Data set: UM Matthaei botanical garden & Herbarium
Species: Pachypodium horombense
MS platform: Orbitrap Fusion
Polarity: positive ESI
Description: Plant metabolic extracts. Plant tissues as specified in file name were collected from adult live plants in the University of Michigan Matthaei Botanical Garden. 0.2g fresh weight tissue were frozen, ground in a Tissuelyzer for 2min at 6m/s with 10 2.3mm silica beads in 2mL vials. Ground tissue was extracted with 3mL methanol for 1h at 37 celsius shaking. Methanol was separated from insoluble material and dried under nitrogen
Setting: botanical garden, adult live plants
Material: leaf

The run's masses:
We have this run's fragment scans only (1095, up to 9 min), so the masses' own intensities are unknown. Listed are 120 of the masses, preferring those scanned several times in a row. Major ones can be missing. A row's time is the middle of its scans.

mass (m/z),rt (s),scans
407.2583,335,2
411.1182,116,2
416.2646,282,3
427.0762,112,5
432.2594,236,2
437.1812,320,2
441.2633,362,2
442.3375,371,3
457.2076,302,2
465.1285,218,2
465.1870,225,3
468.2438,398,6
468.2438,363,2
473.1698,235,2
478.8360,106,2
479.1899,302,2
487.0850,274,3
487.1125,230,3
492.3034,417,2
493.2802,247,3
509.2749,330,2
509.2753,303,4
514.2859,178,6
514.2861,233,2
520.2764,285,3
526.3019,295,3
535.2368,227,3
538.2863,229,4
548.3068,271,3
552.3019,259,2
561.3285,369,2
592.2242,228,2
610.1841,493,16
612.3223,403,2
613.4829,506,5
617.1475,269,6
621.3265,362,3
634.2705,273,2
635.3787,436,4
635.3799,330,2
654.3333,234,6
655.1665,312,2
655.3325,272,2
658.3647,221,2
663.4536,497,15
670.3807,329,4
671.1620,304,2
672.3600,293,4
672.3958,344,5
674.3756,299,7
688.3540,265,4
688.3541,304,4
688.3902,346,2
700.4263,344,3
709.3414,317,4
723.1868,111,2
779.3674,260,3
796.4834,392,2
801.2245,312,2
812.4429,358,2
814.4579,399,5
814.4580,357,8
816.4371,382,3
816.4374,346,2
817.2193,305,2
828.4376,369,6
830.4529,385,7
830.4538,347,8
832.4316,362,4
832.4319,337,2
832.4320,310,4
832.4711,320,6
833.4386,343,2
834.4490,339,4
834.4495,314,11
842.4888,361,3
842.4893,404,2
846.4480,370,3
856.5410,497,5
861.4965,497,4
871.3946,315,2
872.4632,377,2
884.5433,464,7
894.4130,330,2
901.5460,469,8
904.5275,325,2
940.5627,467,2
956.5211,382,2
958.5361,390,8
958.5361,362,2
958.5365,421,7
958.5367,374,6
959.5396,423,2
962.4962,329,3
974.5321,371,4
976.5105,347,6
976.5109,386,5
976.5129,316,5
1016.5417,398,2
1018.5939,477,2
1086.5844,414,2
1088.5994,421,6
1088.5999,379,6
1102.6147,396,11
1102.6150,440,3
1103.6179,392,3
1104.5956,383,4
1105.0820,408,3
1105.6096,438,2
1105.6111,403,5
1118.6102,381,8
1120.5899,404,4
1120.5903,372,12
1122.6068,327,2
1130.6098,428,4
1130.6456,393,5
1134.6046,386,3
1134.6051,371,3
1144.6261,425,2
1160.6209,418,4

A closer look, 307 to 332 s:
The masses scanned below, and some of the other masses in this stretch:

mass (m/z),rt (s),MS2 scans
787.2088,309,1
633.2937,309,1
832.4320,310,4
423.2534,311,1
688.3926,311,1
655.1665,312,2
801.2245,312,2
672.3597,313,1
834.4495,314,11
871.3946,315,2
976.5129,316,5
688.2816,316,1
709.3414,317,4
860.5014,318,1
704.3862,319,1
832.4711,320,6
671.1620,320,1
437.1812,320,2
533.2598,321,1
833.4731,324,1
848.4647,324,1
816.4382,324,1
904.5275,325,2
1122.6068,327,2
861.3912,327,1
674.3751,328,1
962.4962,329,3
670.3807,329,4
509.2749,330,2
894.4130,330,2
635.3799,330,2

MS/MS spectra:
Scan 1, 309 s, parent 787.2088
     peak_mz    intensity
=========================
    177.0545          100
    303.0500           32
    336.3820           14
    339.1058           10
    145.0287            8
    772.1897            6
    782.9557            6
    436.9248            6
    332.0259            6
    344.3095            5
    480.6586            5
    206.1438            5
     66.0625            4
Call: Tentatively COc1cc(C=CC(=O)OCC2(O)COC(OC3C(Oc4cc(O)c5c(=O)cc(-c6ccc(O)c(O)c6)oc5c4)OC(CO)C(O)C3O)C2O)cc(OC)c1O or a related isomer (C37H38O19, [M+H]+). A better scan would help confirm this. Estimated probability 0.51.
Chance of each structure for C37H38O19 [M+H]+: COc1cc(C=CC(=O)OCC2(O)COC(OC3C(Oc4cc(O)c5c(=O)cc(-c6ccc(O)c(O)c6)oc5c4)OC(CO)C(O)C3O)C2O)cc(OC)c1O 0.40 | other 0.60

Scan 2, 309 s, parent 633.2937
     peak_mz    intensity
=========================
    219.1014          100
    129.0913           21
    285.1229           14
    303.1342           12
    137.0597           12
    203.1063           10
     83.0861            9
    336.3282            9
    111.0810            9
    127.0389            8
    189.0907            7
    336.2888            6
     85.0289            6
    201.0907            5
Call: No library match. No confident formula. Low-mass fragments fit 129.0913 C7H13O2+, 111.0810 C7H11O+, 85.0289 C4H5O2+, 83.0861 C6H11+.

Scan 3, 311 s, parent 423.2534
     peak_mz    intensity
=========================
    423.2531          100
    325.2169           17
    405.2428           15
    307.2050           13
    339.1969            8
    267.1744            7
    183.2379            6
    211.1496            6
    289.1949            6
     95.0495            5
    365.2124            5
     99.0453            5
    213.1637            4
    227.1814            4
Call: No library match. No confident formula. Precursor loses H2O to 405.2428. Low-mass fragments fit 95.0495 C6H7O+.

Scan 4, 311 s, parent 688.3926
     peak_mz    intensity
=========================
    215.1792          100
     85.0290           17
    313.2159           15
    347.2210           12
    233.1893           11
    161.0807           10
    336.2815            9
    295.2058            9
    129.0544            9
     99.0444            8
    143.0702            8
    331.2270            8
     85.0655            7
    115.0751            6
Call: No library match. Candidate ion formulas, none certain: C34H58NO13+, score 0.17. Low-mass fragments fit 99.0444 C5H7O2+, 85.0655 C5H9O+, 85.0290 C4H5O2+.

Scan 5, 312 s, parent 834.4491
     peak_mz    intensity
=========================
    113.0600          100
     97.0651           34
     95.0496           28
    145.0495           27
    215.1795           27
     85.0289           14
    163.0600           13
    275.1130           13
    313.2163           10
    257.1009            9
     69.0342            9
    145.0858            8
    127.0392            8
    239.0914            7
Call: Fragments: 113.0600 C6H9O2+, 97.0651 C6H9O+, 95.0496 C6H7O+. C40H68NO17+; most likely C40H64O17 as [M+NH4]+. No structure assigned. Estimated probability 0.99. Class: Steroids and steroid derivatives.
Chance of each structure for C40H64O17 [M+NH4]+: COC1CC(OC2CCC3(C)C(=CCC4C3CCC3(C)C(C(=O)CO)CCC43O)C2)OC(C)C1OC1OC(COC2OC(CO)C(O)C(O)C2O)C(O)C(O)C1O (in silico) 0.09 | COC1CC(OC2CCC3(C)C(=CCC4C3CCC3(C)C(O)(C(C)=O)CCC43O)C2)OC(C)C1OC1OC(COC2OC(CO)C(O)C(O)C2O)C(O)C(O)C1O (in silico) 0.03 | other 0.88

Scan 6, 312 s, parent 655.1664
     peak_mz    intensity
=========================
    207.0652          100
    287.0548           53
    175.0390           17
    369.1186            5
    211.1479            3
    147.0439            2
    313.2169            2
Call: Peaks explained: 369.1186 C17H21O9+, 287.0548 C15H11O6+, 207.0652 C11H11O4+, 175.0390 C10H7O3+. C32H31O15+; most likely C32H30O15 as [M+H]+. No structure assigned. Estimated probability 0.99. Class: Flavonoids.
Chance of each structure for C32H30O15 [M+H]+: COc1cc(C=CC(=O)OCC2OC(Oc3cc(O)c4c(=O)cc(-c5ccc(O)c(O)c5)oc4c3)C(O)C(O)C2O)cc(OC)c1O (in silico) 0.14 | COc1cc(C=CC(=O)OC2C(CO)OC(Oc3cc4c(O)cc(=O)cc-4oc3-c3ccc(O)c(O)c3)C(O)C2O)cc(OC)c1O 0.05 | COc1cc(C=CC(=O)OCC2OC(Oc3cc4c(=O)cc(O)cc-4oc3-c3ccc(O)c(O)c3)C(O)C(O)C2O)cc(OC)c1O (in silico) 0.05 | COc1cc(C=CC(=O)OCC2OC(Oc3cc4oc(-c5ccc(O)cc5)cc(=O)c4c(O)c3O)C(O)C(O)C2O)cc(OC)c1O (in silico) 0.03 | other 0.73

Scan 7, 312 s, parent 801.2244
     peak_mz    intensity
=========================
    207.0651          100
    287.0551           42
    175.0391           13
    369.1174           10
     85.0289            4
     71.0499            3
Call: Assigned ions: 369.1174 C17H21O9+, 287.0551 C15H11O6+, 207.0651 C11H11O4+, 175.0391 C10H7O3+. Tentatively COc1cc(C=CC(=O)OC2C(Oc3c(-c4ccc(O)cc4)oc4cc(O)cc(O)c4c3=O)OC(COC3OC(C)C(O)C(O)C3O)C(O)C2O)cc(OC)c1O or a related isomer (C38H40O19, [M+H]+). Estimated probability 0.52. Class: Flavonoids.
Chance of each structure for C38H40O19 [M+H]+: COc1cc(C=CC(=O)OC2C(Oc3c(-c4ccc(O)cc4)oc4cc(O)cc(O)c4c3=O)OC(COC3OC(C)C(O)C(O)C3O)C(O)C2O)cc(OC)c1O 0.35 | COc1cc(C=CC(=O)OCC2OC(Oc3c(-c4ccc(O)cc4)oc4cc(OC5OC(C)C(O)C(O)C5O)cc(O)c4c3=O)C(O)C(O)C2O)cc(OC)c1O 0.05 | other 0.60

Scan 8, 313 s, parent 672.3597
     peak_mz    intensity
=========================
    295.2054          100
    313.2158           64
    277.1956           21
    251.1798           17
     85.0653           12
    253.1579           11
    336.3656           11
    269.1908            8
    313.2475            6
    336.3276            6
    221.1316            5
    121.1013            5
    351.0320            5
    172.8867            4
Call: Peaks explained: 313.2158 C21H29O2+, 295.2054 C21H27O+. C33H54NO13+; most likely C33H50O13 as [M+NH4]+. No structure assigned. Estimated probability 0.97. Class: Steroids and steroid derivatives.

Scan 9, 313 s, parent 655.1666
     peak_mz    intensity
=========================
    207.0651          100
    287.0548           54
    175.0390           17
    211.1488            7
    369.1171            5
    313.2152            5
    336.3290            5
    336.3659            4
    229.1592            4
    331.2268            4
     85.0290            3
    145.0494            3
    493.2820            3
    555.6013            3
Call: Assigned product ions: 369.1171 C17H21O9+, 287.0548 C15H11O6+, 211.1488 C16H19+, 207.0651 C11H11O4+, 175.0390 C10H7O3+. C32H31O15+; most likely C32H30O15 as [M+H]+. No structure assigned. Estimated probability 0.96. Class: Flavonoids.
Chance of each structure for C32H30O15 [M+H]+: COc1cc(C=CC(=O)OCC2OC(Oc3cc(O)c4c(=O)cc(-c5ccc(O)c(O)c5)oc4c3)C(O)C(O)C2O)cc(OC)c1O (in silico) 0.14 | COc1cc(C=CC(=O)OC2C(CO)OC(Oc3cc4c(O)cc(=O)cc-4oc3-c3ccc(O)c(O)c3)C(O)C2O)cc(OC)c1O 0.05 | COc1cc(C=CC(=O)OCC2OC(Oc3cc4c(=O)cc(O)cc-4oc3-c3ccc(O)c(O)c3)C(O)C(O)C2O)cc(OC)c1O (in silico) 0.05 | COc1cc(C=CC(=O)OCC2OC(Oc3cc4oc(-c5ccc(O)cc5)cc(=O)c4c(O)c3O)C(O)C(O)C2O)cc(OC)c1O (in silico) 0.03 | other 0.73

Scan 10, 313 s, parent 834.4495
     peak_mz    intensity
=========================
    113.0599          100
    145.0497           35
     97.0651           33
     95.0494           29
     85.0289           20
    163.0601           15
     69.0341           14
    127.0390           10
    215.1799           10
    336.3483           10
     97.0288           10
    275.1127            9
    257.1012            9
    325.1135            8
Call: Fragments: 145.0497 C6H9O4+, 113.0599 C6H9O2+, 97.0651 C6H9O+. C40H68NO17+; most likely C40H64O17 as [M+NH4]+. No structure assigned. Estimated probability 0.97. Class: Steroids and steroid derivatives.
Chance of each structure for C40H64O17 [M+NH4]+: COC1CC(OC2CCC3(C)C(=CCC4C3CCC3(C)C(C(=O)CO)CCC43O)C2)OC(C)C1OC1OC(COC2OC(CO)C(O)C(O)C2O)C(O)C(O)C1O (in silico) 0.09 | COC1CC(OC2CCC3(C)C(=CCC4C3CCC3(C)C(O)(C(C)=O)CCC43O)C2)OC(C)C1OC1OC(COC2OC(CO)C(O)C(O)C2O)C(O)C(O)C1O (in silico) 0.03 | other 0.88

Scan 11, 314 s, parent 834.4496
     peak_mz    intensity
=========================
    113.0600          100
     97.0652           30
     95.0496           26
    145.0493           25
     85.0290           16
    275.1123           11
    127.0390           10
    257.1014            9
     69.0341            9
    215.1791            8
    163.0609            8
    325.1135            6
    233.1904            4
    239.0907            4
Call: Fragments: 275.1123 C12H19O7+, 145.0493 C6H9O4+, 113.0600 C6H9O2+, 97.0652 C6H9O+, 95.0496 C6H7O+, 85.0290 C4H5O2+. C40H68NO17+; most likely C40H64O17 as [M+NH4]+. No structure assigned. Estimated probability 0.98. Class: Steroids and steroid derivatives.
Chance of each structure for C40H64O17 [M+NH4]+: COC1CC(OC2CCC3(C)C(=CCC4C3CCC3(C)C(C(=O)CO)CCC43O)C2)OC(C)C1OC1OC(COC2OC(CO)C(O)C(O)C2O)C(O)C(O)C1O (in silico) 0.09 | COC1CC(OC2CCC3(C)C(=CCC4C3CCC3(C)C(O)(C(C)=O)CCC43O)C2)OC(C)C1OC1OC(COC2OC(CO)C(O)C(O)C2O)C(O)C(O)C1O (in silico) 0.03 | other 0.88

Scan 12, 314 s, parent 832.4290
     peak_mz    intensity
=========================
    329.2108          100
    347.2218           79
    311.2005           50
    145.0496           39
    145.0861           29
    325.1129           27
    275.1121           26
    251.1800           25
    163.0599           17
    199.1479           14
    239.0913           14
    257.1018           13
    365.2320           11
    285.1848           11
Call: Assigned ions: 347.2218 C21H31O4+, 329.2108 C21H29O3+, 311.2005 C21H27O2+. Best ion formula, uncertain: C40H66NO17+. Estimated probability 0.62.

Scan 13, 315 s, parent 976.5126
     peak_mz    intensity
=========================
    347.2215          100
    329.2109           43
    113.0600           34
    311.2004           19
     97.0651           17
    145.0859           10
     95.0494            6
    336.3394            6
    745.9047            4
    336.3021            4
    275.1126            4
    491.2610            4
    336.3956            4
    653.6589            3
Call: Fragment formulas: 347.2215 C21H31O4+, 329.2109 C21H29O3+, 113.0600 C6H9O2+. C47H78NO20+; most likely C47H74O20 as [M+NH4]+. No structure assigned. Estimated probability 0.84.

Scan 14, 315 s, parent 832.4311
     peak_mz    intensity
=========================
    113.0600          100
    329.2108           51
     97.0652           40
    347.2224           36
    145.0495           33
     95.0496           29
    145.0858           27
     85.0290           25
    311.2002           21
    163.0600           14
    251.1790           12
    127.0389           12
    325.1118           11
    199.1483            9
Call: Assigned product ions: 329.2108 C21H29O3+, 113.0600 C6H9O2+, 97.0652 C6H9O+. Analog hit: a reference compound | COC1CC(OC2CCC3(C)C(=CCC4C3CCC3(C)C(C5=CC(=O)OC5)CCC43O)C2)OC(C)C1OC1OC(COC2OC(CO)C(O)C(O)C2O)C(O)C(O)C1O | [M+NH4]+ | delta -26.0157 | -C2H2. Ion C40H66NO17+, neutral C40H62O17. The formula is firmer than the structure.

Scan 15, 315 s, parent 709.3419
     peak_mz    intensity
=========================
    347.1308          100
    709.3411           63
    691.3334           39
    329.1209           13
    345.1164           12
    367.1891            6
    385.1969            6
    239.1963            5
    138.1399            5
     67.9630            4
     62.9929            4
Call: Assigned product ions: 691.3334 C34H52NaO13+, 347.1308 C13H24NaO9+, 345.1164 C13H22NaO9+, 329.1209 C13H22NaO8+. C34H54NaO14+; most likely C34H54O14 as [M+Na]+. No structure assigned. Estimated probability 0.91. Class: Steroids and steroid derivatives.

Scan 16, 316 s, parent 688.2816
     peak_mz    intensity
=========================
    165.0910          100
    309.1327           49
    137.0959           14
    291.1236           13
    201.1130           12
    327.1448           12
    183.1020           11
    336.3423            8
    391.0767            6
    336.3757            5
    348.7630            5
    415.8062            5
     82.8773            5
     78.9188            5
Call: Fragment formulas: 309.1327 C16H21O6+, 165.0910 C10H13O2+. Best ion formula, uncertain: C31H46NO16+. Estimated probability 0.65.

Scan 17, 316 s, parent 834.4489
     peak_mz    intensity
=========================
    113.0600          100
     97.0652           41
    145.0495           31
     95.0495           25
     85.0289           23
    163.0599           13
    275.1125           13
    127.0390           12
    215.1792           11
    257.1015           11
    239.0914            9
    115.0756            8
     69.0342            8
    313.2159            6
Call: Fragments: 145.0495 C6H9O4+, 113.0600 C6H9O2+, 97.0652 C6H9O+, 95.0495 C6H7O+. C40H68NO17+; most likely C40H64O17 as [M+NH4]+. No structure assigned. Estimated probability 0.98. Class: Steroids and steroid derivatives.
Chance of each structure for C40H64O17 [M+NH4]+: COC1CC(OC2CCC3(C)C(=CCC4C3CCC3(C)C(C(=O)CO)CCC43O)C2)OC(C)C1OC1OC(COC2OC(CO)C(O)C(O)C2O)C(O)C(O)C1O (in silico) 0.09 | COC1CC(OC2CCC3(C)C(=CCC4C3CCC3(C)C(O)(C(C)=O)CCC43O)C2)OC(C)C1OC1OC(COC2OC(CO)C(O)C(O)C2O)C(O)C(O)C1O (in silico) 0.03 | other 0.88

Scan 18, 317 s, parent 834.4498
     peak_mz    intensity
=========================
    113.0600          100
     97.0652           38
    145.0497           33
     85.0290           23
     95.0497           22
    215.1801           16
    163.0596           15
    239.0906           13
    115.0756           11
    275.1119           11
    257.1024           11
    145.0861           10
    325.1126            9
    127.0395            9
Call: Peaks explained: 215.1801 C16H23+, 145.0497 C6H9O4+, 113.0600 C6H9O2+, 97.0652 C6H9O+, 95.0497 C6H7O+, 85.0290 C4H5O2+. C40H68NO17+; most likely C40H64O17 as [M+NH4]+. No structure assigned. Estimated probability 0.98. Class: Steroids and steroid derivatives.
Chance of each structure for C40H64O17 [M+NH4]+: COC1CC(OC2CCC3(C)C(=CCC4C3CCC3(C)C(C(=O)CO)CCC43O)C2)OC(C)C1OC1OC(COC2OC(CO)C(O)C(O)C2O)C(O)C(O)C1O (in silico) 0.09 | COC1CC(OC2CCC3(C)C(=CCC4C3CCC3(C)C(O)(C(C)=O)CCC43O)C2)OC(C)C1OC1OC(COC2OC(CO)C(O)C(O)C2O)C(O)C(O)C1O (in silico) 0.03 | other 0.88

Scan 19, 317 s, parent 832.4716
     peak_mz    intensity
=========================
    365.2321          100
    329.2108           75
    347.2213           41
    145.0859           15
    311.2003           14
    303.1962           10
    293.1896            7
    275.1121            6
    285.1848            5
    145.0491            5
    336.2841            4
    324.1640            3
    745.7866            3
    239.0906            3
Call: Peaks explained: 365.2321 C21H33O5+, 347.2213 C21H31O4+, 329.2108 C21H29O3+, 311.2003 C21H27O2+, 303.1962 C19H27O3+, 145.0859 C7H13O3+. C41H70NO16+; most likely C41H66O16 as [M+NH4]+. No structure assigned. Estimated probability 0.99.

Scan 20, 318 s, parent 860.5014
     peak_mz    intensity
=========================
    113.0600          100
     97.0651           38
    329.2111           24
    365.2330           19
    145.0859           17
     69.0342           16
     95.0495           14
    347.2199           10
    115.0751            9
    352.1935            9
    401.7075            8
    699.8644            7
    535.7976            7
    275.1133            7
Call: Fragments: 329.2111 C21H29O3+, 113.0600 C6H9O2+, 97.0651 C6H9O+. C43H74NO16+; most likely C43H70O16 as [M+NH4]+. No structure assigned. Estimated probability 0.72.

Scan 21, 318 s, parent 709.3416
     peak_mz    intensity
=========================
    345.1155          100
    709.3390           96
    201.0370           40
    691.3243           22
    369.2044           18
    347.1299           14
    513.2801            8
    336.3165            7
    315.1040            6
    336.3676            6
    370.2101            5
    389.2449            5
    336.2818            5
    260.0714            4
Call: Peaks explained: 513.2801 C28H42NaO7+, 389.2449 C25H34NaO2+, 369.2044 C21H30NaO4+, 345.1155 C13H22NaO9+, 315.1040 C12H20NaO8+, 201.0370 C6H10NaO6+. Best ion formula, uncertain: C34H54NaO14+. Estimated probability 0.71.

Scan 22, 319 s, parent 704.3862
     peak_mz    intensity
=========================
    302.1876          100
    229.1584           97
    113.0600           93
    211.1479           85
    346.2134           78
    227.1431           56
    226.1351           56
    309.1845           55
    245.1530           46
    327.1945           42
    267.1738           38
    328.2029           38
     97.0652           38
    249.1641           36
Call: Elutes with scan 15, and the two masses fit one molecule, C34H54O14, as [M+Na]+ there and [M+NH4]+ here. That would make the ion C34H58NO14+.
Chance of each structure for C34H54O14 [M+NH4]+: COC1CC(C)OC(OC2CCC(C)(O)C(=O)C=CC3OC3C(COC3OC(C)C(O)C(OC)C3OC)C(C)OC(=O)C=CC2C)C1O 0.29 | COC1CC(C)OC(OCC2C(C)OC(=O)C=CC(C)C(OC3OC(C)C(O)C(OC)C3OC)CCC(C)(O)C(=O)C=CC3OC32)C1O 0.09 | other 0.62

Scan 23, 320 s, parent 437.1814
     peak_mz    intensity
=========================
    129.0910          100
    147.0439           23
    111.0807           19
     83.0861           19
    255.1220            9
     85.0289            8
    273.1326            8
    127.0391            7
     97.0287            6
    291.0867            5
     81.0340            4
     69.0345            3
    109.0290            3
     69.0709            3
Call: Peaks explained: 147.0439 C9H7O2+, 129.0910 C7H13O2+. Best ion formula, uncertain: C22H29O9+. Estimated probability 0.58.

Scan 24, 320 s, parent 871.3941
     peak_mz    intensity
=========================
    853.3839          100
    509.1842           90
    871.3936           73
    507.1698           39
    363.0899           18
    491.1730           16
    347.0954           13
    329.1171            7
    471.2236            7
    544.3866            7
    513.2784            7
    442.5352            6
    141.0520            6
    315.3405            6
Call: Best ion formula, uncertain: C42H63O19+. Another ion of the same compound would help confirm this. Estimated probability 0.58.

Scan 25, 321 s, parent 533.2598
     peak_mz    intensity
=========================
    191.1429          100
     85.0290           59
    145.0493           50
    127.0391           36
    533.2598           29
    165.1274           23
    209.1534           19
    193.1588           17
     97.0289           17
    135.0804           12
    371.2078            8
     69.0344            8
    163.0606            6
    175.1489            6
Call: Peaks explained: 209.1534 C13H21O2+, 191.1429 C13H19O+, 165.1274 C11H17O+, 145.0493 C6H9O4+, 127.0391 C6H7O3+, 85.0290 C4H5O2+. Ion formula C25H41O12+; adduct and structure open. Estimated probability 0.98.

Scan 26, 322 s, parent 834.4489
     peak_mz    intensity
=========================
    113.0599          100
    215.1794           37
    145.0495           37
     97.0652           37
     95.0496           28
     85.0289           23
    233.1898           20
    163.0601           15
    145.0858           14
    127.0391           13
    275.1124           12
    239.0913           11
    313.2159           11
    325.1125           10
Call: Fragments: 215.1794 C16H23+, 145.0495 C6H9O4+, 113.0599 C6H9O2+, 97.0652 C6H9O+, 95.0496 C6H7O+, 85.0289 C4H5O2+. C40H68NO17+; most likely C40H64O17 as [M+NH4]+. No structure assigned. Estimated probability 0.99. Class: Steroids and steroid derivatives.
Chance of each structure for C40H64O17 [M+NH4]+: COC1CC(OC2CCC3(C)C(=CCC4C3CCC3(C)C(C(=O)CO)CCC43O)C2)OC(C)C1OC1OC(COC2OC(CO)C(O)C(O)C2O)C(O)C(O)C1O (in silico) 0.09 | COC1CC(OC2CCC3(C)C(=CCC4C3CCC3(C)C(O)(C(C)=O)CCC43O)C2)OC(C)C1OC1OC(COC2OC(CO)C(O)C(O)C2O)C(O)C(O)C1O (in silico) 0.03 | other 0.88

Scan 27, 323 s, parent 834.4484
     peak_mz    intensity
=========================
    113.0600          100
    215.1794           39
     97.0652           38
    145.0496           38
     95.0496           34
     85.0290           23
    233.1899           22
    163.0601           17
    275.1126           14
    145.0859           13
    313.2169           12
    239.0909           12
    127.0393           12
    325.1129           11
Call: Fragment formulas: 215.1794 C16H23+, 113.0600 C6H9O2+. C40H68NO17+; most likely C40H64O17 as [M+NH4]+. No structure assigned. Estimated probability 0.99. Class: Steroids and steroid derivatives.
Chance of each structure for C40H64O17 [M+NH4]+: COC1CC(OC2CCC3(C)C(=CCC4C3CCC3(C)C(C(=O)CO)CCC43O)C2)OC(C)C1OC1OC(COC2OC(CO)C(O)C(O)C2O)C(O)C(O)C1O (in silico) 0.09 | COC1CC(OC2CCC3(C)C(=CCC4C3CCC3(C)C(O)(C(C)=O)CCC43O)C2)OC(C)C1OC1OC(COC2OC(CO)C(O)C(O)C2O)C(O)C(O)C1O (in silico) 0.03 | other 0.88

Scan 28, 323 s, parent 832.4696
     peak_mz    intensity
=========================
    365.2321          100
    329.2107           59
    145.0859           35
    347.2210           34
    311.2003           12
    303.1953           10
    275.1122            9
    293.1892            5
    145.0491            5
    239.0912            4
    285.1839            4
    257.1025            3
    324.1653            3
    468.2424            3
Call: Fragments: 365.2321 C21H33O5+, 347.2210 C21H31O4+, 329.2107 C21H29O3+, 145.0859 C7H13O3+. C41H70NO16+; most likely C41H66O16 as [M+NH4]+. No structure assigned. Estimated probability 0.99.

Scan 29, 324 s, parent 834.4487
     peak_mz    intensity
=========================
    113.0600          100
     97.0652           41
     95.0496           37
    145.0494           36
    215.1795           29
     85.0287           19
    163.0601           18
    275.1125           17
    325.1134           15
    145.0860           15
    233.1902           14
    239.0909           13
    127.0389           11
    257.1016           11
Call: Assigned ions: 113.0600 C6H9O2+, 97.0652 C6H9O+. C40H68NO17+; most likely C40H64O17 as [M+NH4]+. No structure assigned. Estimated probability 0.99. Class: Steroids and steroid derivatives.
Chance of each structure for C40H64O17 [M+NH4]+: COC1CC(OC2CCC3(C)C(=CCC4C3CCC3(C)C(C(=O)CO)CCC43O)C2)OC(C)C1OC1OC(COC2OC(CO)C(O)C(O)C2O)C(O)C(O)C1O (in silico) 0.09 | COC1CC(OC2CCC3(C)C(=CCC4C3CCC3(C)C(O)(C(C)=O)CCC43O)C2)OC(C)C1OC1OC(COC2OC(CO)C(O)C(O)C2O)C(O)C(O)C1O (in silico) 0.03 | other 0.88

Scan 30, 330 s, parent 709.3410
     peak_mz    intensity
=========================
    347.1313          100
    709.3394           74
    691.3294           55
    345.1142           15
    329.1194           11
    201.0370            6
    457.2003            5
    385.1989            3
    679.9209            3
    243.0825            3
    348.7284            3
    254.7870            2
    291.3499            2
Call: Assigned ions: 691.3294 C34H52NaO13+, 347.1313 C13H24NaO9+. C34H54NaO14+; most likely C34H54O14 as [M+Na]+. No structure assigned. Estimated probability 0.91. Class: Steroids and steroid derivatives.

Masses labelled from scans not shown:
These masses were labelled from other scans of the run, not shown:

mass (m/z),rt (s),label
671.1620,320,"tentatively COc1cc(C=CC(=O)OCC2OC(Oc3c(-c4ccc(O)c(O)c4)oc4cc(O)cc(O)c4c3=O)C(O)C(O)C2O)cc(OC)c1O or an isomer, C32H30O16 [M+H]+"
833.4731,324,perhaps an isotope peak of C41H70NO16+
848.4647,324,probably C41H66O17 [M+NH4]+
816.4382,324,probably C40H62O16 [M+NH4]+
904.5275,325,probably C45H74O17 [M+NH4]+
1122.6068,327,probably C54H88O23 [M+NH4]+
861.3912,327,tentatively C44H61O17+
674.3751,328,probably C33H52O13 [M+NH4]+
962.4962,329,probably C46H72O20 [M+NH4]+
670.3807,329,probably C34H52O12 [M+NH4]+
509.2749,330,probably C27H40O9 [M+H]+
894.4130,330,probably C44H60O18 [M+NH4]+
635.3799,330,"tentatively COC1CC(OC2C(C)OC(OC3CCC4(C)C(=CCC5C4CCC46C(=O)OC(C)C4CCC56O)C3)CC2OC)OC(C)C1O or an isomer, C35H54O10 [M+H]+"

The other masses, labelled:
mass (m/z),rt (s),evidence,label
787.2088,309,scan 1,"tentatively COc1cc(C=CC(=O)OCC2(O)COC(OC3C(Oc4cc(O)c5c(=O)cc(-c6ccc(O)c(O)c6)oc5c4)OC(CO)C(O)C3O)C2O)cc(OC)c1O or an isomer, C37H38O19 [M+H]+"
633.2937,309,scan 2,no label
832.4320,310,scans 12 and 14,probably C40H62O17 [M+NH4]+
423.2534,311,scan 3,no label
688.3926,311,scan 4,no label
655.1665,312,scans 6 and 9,probably C32H30O15 [M+H]+
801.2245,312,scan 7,"tentatively COc1cc(C=CC(=O)OC2C(Oc3c(-c4ccc(O)cc4)oc4cc(O)cc(O)c4c3=O)OC(COC3OC(C)C(O)C(O)C3O)C(O)C2O)cc(OC)c1O or an isomer, C38H40O19 [M+H]+"
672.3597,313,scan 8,probably C33H50O13 [M+NH4]+
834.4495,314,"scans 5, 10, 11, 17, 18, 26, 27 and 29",probably C40H64O17 [M+NH4]+
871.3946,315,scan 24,tentatively C42H63O19+
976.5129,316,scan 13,probably C47H74O20 [M+NH4]+
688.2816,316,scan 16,tentatively C31H46NO16+
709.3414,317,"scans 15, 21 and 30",probably C34H54O14 [M+Na]+
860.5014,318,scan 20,probably C43H70O16 [M+NH4]+
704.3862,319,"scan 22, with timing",probably [M+NH4]+ of the molecule that gives 709.3414 (C34H54O14)
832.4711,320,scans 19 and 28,probably C41H66O16 [M+NH4]+
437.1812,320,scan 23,tentatively C22H29O9+
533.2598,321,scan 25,C25H41O12+

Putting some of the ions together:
- At 317 s, 2 masses probably come from one molecule, C34H54O14: 709.3414 [M+Na]+ and 704.3862 [M+NH4]+.